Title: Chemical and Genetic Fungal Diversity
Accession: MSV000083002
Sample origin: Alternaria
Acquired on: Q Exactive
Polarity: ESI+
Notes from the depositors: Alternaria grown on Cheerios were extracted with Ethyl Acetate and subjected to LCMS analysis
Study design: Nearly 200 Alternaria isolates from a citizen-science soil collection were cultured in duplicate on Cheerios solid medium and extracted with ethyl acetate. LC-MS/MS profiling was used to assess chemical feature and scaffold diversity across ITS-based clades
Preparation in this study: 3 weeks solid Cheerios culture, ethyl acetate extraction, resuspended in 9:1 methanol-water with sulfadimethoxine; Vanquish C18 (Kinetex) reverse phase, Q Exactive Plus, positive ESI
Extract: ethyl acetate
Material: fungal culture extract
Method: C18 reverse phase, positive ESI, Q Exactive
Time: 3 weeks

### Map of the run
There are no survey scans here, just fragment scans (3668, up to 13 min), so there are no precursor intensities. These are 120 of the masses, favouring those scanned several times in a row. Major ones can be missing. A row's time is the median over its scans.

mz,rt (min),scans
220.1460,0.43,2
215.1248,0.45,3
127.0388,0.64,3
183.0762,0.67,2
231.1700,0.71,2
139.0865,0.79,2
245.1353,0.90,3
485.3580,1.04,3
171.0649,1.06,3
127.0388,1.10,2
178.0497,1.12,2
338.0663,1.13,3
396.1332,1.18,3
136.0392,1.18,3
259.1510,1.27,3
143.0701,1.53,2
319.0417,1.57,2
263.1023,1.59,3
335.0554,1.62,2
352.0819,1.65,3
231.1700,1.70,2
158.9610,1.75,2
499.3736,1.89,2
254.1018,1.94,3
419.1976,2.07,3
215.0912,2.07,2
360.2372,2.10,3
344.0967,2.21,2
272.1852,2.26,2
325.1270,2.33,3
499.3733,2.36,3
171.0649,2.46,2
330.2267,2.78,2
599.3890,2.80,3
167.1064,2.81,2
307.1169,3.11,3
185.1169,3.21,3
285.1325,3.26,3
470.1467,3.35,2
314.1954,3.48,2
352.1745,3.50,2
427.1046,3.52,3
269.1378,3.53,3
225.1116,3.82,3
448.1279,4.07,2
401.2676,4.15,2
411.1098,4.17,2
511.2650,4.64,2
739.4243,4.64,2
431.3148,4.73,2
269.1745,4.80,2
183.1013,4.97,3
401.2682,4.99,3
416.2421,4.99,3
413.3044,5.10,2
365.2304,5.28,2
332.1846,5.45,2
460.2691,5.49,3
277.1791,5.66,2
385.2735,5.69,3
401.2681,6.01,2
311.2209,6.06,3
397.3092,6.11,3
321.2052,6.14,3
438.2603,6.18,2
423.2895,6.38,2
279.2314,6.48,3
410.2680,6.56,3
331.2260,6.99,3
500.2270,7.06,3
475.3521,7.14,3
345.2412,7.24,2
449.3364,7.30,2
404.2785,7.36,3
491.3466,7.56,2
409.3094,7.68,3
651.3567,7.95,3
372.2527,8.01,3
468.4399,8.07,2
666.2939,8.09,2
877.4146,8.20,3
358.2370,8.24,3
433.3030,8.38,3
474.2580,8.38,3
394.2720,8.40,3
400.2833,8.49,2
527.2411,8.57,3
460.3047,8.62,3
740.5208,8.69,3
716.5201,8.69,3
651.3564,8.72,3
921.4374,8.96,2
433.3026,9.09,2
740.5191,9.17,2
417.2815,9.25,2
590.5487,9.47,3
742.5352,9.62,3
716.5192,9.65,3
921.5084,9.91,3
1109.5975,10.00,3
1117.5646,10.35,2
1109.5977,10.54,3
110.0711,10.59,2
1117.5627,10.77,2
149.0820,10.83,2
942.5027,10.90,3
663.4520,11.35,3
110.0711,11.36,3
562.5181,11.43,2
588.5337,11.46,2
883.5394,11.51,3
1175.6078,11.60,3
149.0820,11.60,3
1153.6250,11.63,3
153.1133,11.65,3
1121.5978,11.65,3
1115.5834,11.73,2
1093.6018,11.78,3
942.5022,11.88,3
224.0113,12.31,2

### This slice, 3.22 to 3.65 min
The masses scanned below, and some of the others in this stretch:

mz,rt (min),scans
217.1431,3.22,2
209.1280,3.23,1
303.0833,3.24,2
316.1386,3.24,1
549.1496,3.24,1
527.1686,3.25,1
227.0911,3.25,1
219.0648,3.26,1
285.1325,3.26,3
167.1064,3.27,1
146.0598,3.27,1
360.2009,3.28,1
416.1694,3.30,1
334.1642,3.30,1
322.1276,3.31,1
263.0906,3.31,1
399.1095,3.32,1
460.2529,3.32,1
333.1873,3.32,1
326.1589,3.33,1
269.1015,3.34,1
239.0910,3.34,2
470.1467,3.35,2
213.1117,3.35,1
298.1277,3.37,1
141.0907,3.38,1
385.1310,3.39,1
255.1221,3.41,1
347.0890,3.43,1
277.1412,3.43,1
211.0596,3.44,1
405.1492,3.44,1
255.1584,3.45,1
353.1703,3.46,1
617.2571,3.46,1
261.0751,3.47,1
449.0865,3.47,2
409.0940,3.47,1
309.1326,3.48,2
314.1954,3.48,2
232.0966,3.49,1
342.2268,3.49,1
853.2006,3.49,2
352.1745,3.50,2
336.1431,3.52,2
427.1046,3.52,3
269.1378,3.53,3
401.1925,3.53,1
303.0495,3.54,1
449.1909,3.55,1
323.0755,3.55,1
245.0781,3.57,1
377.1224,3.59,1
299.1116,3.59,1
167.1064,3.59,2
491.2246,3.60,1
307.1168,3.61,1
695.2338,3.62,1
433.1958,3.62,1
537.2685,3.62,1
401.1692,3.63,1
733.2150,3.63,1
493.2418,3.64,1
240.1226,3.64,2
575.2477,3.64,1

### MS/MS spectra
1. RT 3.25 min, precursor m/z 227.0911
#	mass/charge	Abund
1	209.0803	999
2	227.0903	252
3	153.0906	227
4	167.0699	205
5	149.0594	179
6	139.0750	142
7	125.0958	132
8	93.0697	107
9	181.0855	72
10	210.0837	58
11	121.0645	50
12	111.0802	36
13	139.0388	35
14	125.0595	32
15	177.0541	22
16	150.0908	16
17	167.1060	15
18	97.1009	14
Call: Assigned product ions: 209.0803 C11H13O4+, 167.0699 C9H11O3+, 153.0906 C9H13O2+, 149.0594 C9H9O2+, 139.0750 C8H11O2+, 125.0958 C8H13O+. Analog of 3-(4-methoxy-6-oxopyran-2-yl)butanoic acid (COc1cc(C(C)CC(=O)O)oc(=O)c1); mass difference +14.0157, +CH2. So [M+H]+ of C11H14O5. The formula is firmer than the structure.

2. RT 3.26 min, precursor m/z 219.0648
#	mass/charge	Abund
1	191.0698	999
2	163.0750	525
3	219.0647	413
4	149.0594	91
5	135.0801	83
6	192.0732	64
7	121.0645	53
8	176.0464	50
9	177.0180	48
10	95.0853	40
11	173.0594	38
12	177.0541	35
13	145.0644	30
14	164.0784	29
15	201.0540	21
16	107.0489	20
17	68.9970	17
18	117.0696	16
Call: Assigned ions: 191.0698 C11H11O3+, 163.0750 C10H11O2+, 149.0594 C9H9O2+. The ion is C12H11O4+. Estimated probability 1.00.

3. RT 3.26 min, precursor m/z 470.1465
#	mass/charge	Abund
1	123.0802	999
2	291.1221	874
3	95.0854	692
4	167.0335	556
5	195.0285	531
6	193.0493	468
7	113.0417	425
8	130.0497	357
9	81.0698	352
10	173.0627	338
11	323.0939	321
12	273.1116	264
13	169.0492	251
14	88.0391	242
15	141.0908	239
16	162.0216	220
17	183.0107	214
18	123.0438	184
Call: Assigned ions: 291.1221 C16H19O5+, 123.0802 C8H11O+. Likely formula C21H27NO9S ([M+H]+, ion C21H28NO9S+). Estimated probability 0.99.
Structure candidates for C21H27NO9S [M+H]+, most likely first:
  CC(=O)NC(CS(=O)C1CCCC(C)OC(=O)Cc2cc(O)cc(O)c2C(=O)C1)C(=O)O (in silico) (21%)
  none of these (79%)

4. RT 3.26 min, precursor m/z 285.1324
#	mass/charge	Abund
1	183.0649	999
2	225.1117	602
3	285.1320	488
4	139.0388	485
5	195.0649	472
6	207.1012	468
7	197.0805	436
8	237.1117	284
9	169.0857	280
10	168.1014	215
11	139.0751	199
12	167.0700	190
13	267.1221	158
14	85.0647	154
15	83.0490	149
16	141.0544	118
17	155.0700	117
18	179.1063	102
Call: The ion is C14H21O6+. Estimated probability 1.00.

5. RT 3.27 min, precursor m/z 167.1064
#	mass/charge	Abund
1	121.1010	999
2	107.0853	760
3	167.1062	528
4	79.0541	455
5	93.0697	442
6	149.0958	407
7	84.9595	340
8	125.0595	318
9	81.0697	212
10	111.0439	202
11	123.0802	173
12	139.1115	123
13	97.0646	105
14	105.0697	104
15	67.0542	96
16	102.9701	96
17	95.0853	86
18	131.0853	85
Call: Peaks explained: 121.1010 C9H13+, 107.0853 C8H11+. The ion is C10H15O2+. May be an in-source fragment. Estimated probability 1.00.

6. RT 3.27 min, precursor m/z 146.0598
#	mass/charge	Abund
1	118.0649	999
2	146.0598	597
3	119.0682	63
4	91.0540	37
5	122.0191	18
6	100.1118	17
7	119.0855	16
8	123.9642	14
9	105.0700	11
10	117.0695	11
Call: The ion is C9H8NO+. Estimated probability 1.00.

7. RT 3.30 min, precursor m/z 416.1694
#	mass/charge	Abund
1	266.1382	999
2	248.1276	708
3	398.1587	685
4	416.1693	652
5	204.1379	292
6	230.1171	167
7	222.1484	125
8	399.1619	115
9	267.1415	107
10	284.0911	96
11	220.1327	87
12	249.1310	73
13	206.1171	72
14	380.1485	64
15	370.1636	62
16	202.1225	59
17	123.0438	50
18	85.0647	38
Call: Assigned ions: 266.1382 C14H20NO4+, 248.1276 C14H18NO3+. Likely formula C22H25NO7 ([M+H]+, ion C22H26NO7+). Estimated probability 0.93.

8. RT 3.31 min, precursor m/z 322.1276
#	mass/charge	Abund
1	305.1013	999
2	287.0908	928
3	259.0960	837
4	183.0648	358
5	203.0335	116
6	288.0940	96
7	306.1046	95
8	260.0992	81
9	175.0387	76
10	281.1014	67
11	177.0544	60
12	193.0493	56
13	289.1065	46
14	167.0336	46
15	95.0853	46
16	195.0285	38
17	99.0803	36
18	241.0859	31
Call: Fragments: 305.1013 C16H17O6+, 287.0908 C16H15O5+, 259.0960 C15H15O4+. Likely formula C16H16O6 ([M+NH4]+, ion C16H20NO6+). Estimated probability 0.99.

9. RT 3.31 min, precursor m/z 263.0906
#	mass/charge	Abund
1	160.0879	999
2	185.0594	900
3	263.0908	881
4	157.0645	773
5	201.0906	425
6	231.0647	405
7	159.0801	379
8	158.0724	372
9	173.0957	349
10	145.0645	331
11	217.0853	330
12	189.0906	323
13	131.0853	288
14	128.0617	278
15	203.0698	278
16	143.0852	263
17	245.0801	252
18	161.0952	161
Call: Assigned ions: 185.0594 C12H9O2+, 157.0645 C11H9O+. The ion is C14H15O5+. Estimated probability 0.99.
Structure candidates for C14H14O5 [M+H]+, most likely first:
  COc1cc(C)c2c(c1)C1OC(=O)CC1(C)OC2=O (6%)
  COC(=O)C12CC(=O)OC1c1cc(OC)ccc1C2 (5%)
  CC=C1C(=O)OC23C=CC4C(OC)=COC(OC12)C43 (in silico) (5%)
  COC(=O)C1=CC2C=C(C)C1C1(CCC(=O)O1)C2=O (3%)
  none of these (81%)

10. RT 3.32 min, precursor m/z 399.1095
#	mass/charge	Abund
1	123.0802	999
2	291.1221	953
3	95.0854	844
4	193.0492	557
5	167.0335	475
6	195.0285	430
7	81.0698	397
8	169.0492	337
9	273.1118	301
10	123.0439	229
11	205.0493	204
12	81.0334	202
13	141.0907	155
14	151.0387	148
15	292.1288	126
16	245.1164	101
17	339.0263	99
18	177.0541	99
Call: Assigned ions: 291.1221 C16H19O5+, 195.0285 C9H7O5+, 193.0492 C10H9O4+, 167.0335 C8H7O4+, 123.0802 C8H11O+, 95.0854 C7H11+. Likely formula C18H22O8S ([M+H]+, ion C18H23O8S+). Estimated probability 0.97.
Structure candidates for C18H22O8S [M+H]+, most likely first:
  CC1CCCC(S(=O)CC(=O)O)CC(=O)c2c(O)cc(O)cc2CC(=O)O1 (in silico) (11%)
  CC1CCCC(SC(O)C(=O)O)CC(=O)c2c(O)cc(O)cc2CC(=O)O1 (in silico) (4%)
  none of these (85%)

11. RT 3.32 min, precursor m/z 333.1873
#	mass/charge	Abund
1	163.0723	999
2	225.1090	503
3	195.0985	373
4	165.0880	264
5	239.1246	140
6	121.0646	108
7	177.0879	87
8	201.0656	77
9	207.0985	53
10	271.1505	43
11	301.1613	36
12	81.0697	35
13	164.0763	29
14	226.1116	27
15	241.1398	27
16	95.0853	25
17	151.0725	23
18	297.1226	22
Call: Assigned product ions: 239.1246 C9H15N6O2+, 165.0880 C6H9N6+, 163.0723 C6H7N6+, 121.0646 C8H9O+. Likely formula C12H24N6O5 ([M+H]+, ion C12H25N6O5+). Estimated probability 0.96.
Structure candidates for C12H24N6O5 [M+H]+, most likely first:
  COCN(COC)c1nc(NCO)nc(N(COC)COC)n1 (47%)
  COCNc1nc(N(CO)COC)nc(N(COC)COC)n1 (30%)
  none of these (23%)

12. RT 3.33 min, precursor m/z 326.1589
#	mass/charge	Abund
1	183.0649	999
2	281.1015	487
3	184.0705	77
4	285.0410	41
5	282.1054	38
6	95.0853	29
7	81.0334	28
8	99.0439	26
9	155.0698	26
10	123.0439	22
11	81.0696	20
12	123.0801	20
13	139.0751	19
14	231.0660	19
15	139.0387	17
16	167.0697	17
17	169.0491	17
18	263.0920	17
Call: Assigned product ions: 281.1015 C14H17O6+, 183.0649 C9H11O4+. The ion is C16H24NO6+. Estimated probability 0.98.

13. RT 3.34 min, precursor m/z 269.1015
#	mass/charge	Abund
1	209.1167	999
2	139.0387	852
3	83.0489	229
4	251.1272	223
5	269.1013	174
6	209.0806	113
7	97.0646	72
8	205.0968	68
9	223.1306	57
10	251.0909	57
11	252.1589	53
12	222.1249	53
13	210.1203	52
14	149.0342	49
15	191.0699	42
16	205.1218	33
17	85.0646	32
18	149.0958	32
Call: Likely formula C13H16O6 ([M+H]+, ion C13H17O6+). Estimated probability 0.80.

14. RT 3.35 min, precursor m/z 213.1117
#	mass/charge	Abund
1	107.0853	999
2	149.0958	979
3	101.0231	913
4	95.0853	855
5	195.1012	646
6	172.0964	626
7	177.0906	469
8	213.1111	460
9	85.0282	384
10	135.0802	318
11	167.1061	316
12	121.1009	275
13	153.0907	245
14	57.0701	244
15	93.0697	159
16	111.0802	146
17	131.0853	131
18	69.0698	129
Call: Peaks explained: 149.0958 C10H13O+, 107.0853 C8H11+, 101.0231 C4H5O3+, 95.0853 C7H11+. The ion is C11H17O4+. Estimated probability 1.00.

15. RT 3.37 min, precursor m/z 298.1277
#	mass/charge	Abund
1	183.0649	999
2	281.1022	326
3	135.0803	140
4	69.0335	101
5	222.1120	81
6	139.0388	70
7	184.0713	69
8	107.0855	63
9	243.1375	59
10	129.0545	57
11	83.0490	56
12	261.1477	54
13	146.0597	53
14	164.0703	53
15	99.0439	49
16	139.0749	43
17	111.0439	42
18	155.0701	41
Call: Peaks explained: 281.1022 C14H17O6+, 183.0649 C9H11O4+. Likely formula C14H16O6 ([M+NH4]+, ion C14H20NO6+). Estimated probability 0.92.
Structure candidates for C14H16O6 [M+NH4]+, most likely first:
  COc1cc(C(C)(O)C2OC(=O)C=C2C)oc(=O)c1C (in silico) (8%)
  COc1cc(C2(C)OC2C(C)=CC(=O)O)oc(=O)c1C (in silico) (4%)
  none of these (88%)

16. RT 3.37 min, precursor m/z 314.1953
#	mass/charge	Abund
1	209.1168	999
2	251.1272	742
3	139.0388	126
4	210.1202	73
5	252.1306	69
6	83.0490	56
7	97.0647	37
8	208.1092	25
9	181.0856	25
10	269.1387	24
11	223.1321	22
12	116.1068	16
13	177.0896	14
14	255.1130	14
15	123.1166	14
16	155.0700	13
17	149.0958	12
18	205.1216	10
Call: Assigned ions: 251.1272 C14H19O4+, 209.1168 C12H17O3+. Ion formula probably C16H28NO5+. Estimated probability 0.83.

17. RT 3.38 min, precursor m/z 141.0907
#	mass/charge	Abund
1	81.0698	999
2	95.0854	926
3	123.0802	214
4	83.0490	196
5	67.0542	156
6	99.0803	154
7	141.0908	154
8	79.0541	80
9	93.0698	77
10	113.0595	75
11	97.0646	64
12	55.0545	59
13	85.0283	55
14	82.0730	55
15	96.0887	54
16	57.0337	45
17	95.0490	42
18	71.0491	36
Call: Peaks explained: 123.0802 C8H11O+, 95.0854 C7H11+, 81.0698 C6H9+. The ion is C8H13O2+. Estimated probability 1.00.

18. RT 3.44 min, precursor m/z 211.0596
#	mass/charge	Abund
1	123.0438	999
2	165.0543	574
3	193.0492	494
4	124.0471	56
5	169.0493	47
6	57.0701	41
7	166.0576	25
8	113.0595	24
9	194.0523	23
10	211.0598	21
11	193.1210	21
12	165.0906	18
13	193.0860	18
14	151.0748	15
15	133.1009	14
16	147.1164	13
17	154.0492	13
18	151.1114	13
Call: Fragment formulas: 165.0543 C9H9O3+, 123.0438 C7H7O2+. Likely formula C10H10O5 ([M+H]+, ion C10H11O5+). Estimated probability 0.99.

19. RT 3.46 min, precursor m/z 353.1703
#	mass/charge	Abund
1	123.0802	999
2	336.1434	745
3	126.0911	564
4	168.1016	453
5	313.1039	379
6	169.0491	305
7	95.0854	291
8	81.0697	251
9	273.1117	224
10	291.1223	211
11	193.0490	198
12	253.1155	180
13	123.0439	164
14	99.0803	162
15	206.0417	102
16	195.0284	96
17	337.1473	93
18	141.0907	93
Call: Peaks explained: 336.1434 C17H22NO6+, 126.0911 C7H12NO+, 123.0802 C8H11O+. The ion is C17H25N2O6+. Estimated probability 0.98.

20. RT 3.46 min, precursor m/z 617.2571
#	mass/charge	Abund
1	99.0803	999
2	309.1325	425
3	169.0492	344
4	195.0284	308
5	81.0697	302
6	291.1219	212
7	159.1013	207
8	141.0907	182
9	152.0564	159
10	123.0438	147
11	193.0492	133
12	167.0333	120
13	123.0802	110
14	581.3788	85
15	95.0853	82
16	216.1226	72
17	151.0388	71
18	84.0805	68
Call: Fragments: 309.1325 C16H21O6+, 169.0492 C8H9O4+, 99.0803 C6H11O+. The ion is C32H41O12+. Estimated probability 0.96.

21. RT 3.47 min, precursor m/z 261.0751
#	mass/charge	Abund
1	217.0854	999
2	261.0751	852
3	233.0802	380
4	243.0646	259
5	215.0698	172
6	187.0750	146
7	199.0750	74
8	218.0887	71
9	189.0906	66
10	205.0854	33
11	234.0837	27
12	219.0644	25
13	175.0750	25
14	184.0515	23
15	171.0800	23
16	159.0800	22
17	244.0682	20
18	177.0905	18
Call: Assigned product ions: 243.0646 C14H11O4+, 233.0802 C13H13O4+, 217.0854 C13H13O3+, 215.0698 C13H11O3+, 199.0750 C13H11O2+, 187.0750 C12H11O2+. Likely formula C14H12O5 ([M+H]+, ion C14H13O5+). Estimated probability 0.90.
Structure candidates, most likely first:
  1-deoxyrubralactone, COc1cc(O)c2c(=O)oc3c(c2c1)C(C)CC3=O as [M+H]+ (19%)
  Alternarienonic acid, COc1cc(O)c(C(=O)O)c(C2=C(C)CC(O)C2=O)c1 as [M+H-H2O]+ (7%)
  none of these (74%)

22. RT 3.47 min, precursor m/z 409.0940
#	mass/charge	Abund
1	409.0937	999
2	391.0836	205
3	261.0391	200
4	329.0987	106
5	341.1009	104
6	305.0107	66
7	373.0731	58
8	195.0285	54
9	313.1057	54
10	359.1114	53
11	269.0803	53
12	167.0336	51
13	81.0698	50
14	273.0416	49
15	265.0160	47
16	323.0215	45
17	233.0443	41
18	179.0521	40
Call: The ion is C19H21O8S+. Another ion of the same compound would help confirm this. Estimated probability 0.92.

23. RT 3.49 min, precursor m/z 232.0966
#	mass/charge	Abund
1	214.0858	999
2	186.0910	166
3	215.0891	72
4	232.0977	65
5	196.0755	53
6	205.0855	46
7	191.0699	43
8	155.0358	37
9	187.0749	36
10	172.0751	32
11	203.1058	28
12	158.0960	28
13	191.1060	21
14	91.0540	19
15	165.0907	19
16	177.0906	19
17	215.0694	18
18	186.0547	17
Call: Fragment formulas: 214.0858 C13H12NO2+, 205.0855 C12H13O3+, 196.0755 C13H10NO+, 186.0910 C12H12NO+. Likely formula C13H13NO3 ([M+H]+, ion C13H14NO3+). Estimated probability 0.81.

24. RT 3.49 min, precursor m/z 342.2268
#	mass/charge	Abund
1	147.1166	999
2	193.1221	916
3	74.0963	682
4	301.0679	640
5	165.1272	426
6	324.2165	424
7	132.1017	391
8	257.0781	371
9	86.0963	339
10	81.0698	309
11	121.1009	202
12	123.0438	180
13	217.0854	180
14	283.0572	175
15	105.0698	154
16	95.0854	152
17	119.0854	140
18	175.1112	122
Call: Assigned ions: 324.2165 C18H30NO4+, 193.1221 C12H17O2+, 165.1272 C11H17O+, 147.1166 C11H15+, 132.1017 C6H14NO2+, 74.0963 C4H12N+. Likely formula C18H31NO5 ([M+H]+, ion C18H32NO5+). Estimated probability 0.91.

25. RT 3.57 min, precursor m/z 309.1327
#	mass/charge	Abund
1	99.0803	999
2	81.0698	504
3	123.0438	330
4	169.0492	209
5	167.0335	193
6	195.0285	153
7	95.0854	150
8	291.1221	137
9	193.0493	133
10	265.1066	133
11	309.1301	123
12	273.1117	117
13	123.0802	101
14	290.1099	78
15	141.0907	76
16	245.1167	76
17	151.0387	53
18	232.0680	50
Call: Mass differences fit H2O to 291.1221, 2 H2O to 273.1117. Fragments: 123.0438 C7H7O2+, 99.0803 C6H11O+, 81.0698 C6H9+. Tentatively 11-Hydroxycurvularin, CC1CCCC(O)CC(=O)c2c(O)cc(O)cc2CC(=O)O1 (C16H20O6, [M+H]+). Estimated probability 0.67.
Structure candidates for C16H20O6 [M+H]+, most likely first:
  11-Hydroxycurvularin, CC1CCCC(O)CC(=O)c2c(O)cc(O)cc2CC(=O)O1 (67%)
  Curvulone C, CC1CCCC(CC(=O)c2c(O)cc(O)cc2CC(=O)O)O1 (9%)
  Sumalactone D, CC(O)C1CCCCC(=O)c2c(O)cc(O)cc2CC(=O)O1 (4%)
  none of these (20%)

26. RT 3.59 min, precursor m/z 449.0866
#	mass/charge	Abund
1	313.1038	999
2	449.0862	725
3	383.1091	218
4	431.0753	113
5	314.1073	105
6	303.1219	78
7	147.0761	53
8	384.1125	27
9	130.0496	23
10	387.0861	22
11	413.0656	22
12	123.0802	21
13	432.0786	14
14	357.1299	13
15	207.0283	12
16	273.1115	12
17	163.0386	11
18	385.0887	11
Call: Mass differences fit H2O to 431.0753. Fragment formulas: 383.1091 C19H20NaO7+, 313.1038 C16H18NaO5+. Tentatively Cyclosulfoxicurvularin, CC1CCCC2C(C(=O)c3c(O)cc(O)cc3CC(=O)O1)C(O)(C(=O)O)C[S+]2[O-] (C19H22O9S, [M+Na]+). Estimated probability 0.66.
Structure candidates for C19H22O9S [M+Na]+, most likely first:
  Cyclosulfoxicurvularin, CC1CCCC2C(C(=O)c3c(O)cc(O)cc3CC(=O)O1)C(O)(C(=O)O)C[S+]2[O-] (66%)
  CC1CCCC(S(=O)CC(=O)C(=O)O)CC(=O)c2c(O)cc(O)cc2CC(=O)O1 (in silico) (3%)
  none of these (31%)

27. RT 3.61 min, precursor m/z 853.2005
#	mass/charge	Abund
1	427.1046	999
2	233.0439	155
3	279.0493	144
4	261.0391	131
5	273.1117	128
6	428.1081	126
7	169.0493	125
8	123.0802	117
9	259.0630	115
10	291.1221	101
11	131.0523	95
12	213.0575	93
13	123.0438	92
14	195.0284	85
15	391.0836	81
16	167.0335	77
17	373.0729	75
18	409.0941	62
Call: Comes out with scan 26, and together they fit one molecule, C19H22O9S, as [M+Na]+ there and [2M+H]+ here. So this ion is probably C38H45O18S2+.

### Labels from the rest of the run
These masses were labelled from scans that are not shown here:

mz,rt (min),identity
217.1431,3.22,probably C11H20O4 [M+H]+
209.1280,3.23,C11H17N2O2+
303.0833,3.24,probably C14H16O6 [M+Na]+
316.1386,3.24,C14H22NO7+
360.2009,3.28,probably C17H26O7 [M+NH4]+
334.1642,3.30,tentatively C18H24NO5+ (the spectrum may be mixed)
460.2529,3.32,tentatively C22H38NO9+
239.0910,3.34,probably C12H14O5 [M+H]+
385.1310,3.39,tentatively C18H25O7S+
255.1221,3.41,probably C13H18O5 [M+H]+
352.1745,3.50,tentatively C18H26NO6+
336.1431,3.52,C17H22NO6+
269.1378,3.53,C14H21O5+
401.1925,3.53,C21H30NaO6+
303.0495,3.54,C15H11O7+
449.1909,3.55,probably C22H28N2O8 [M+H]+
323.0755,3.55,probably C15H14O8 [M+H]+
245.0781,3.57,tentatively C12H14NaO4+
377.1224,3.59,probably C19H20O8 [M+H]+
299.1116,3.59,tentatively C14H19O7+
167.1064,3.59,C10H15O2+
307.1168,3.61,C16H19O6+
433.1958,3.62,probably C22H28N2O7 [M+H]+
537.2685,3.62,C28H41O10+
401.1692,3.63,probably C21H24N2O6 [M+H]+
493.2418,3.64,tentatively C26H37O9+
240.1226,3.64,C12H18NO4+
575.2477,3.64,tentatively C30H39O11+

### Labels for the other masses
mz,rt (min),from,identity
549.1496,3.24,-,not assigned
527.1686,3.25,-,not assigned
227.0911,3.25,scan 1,probably C11H14O5 [M+H]+
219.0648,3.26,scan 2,C12H11O4+
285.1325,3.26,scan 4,C14H21O6+
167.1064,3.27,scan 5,C10H15O2+
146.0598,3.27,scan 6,C9H8NO+
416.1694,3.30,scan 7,probably C22H25NO7 [M+H]+
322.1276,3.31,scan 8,probably C16H16O6 [M+NH4]+
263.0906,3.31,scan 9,C14H15O5+
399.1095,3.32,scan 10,probably C18H22O8S [M+H]+
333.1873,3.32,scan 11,probably C12H24N6O5 [M+H]+
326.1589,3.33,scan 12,C16H24NO6+
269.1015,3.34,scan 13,probably C13H16O6 [M+H]+
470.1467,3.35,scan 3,probably C21H27NO9S [M+H]+
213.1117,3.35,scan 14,C11H17O4+
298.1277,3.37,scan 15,probably C14H16O6 [M+NH4]+
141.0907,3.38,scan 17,C8H13O2+
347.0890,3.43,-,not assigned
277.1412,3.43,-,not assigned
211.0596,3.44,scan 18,probably C10H10O5 [M+H]+
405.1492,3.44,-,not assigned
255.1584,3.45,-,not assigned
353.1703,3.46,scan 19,C17H25N2O6+
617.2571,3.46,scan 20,C32H41O12+
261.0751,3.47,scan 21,probably C14H12O5 [M+H]+
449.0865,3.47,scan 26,"tentatively Cyclosulfoxicurvularin, C19H22O9S [M+Na]+"
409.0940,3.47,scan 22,probably C19H21O8S+
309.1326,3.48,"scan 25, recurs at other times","tentatively 11-Hydroxycurvularin, C16H20O6 [M+H]+ (perhaps background, or a peak's tail)"
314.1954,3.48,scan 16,tentatively C16H28NO5+
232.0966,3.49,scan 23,probably C13H13NO3 [M+H]+
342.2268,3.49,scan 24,probably C18H31NO5 [M+H]+
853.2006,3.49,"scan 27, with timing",probably [2M+H]+ of the molecule that gives 449.0865 (tentatively Cyclosulfoxicurvularin)
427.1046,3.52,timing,probably [M+H]+ of the molecule that gives 449.0865 (tentatively Cyclosulfoxicurvularin)
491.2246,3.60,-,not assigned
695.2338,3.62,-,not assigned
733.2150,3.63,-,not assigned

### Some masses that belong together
- At 3.47 min, 3 masses probably come from one molecule, tentatively Cyclosulfoxicurvularin (C19H22O9S): 449.0865 [M+Na]+, 427.1046 [M+H]+ and 853.2006 [2M+H]+.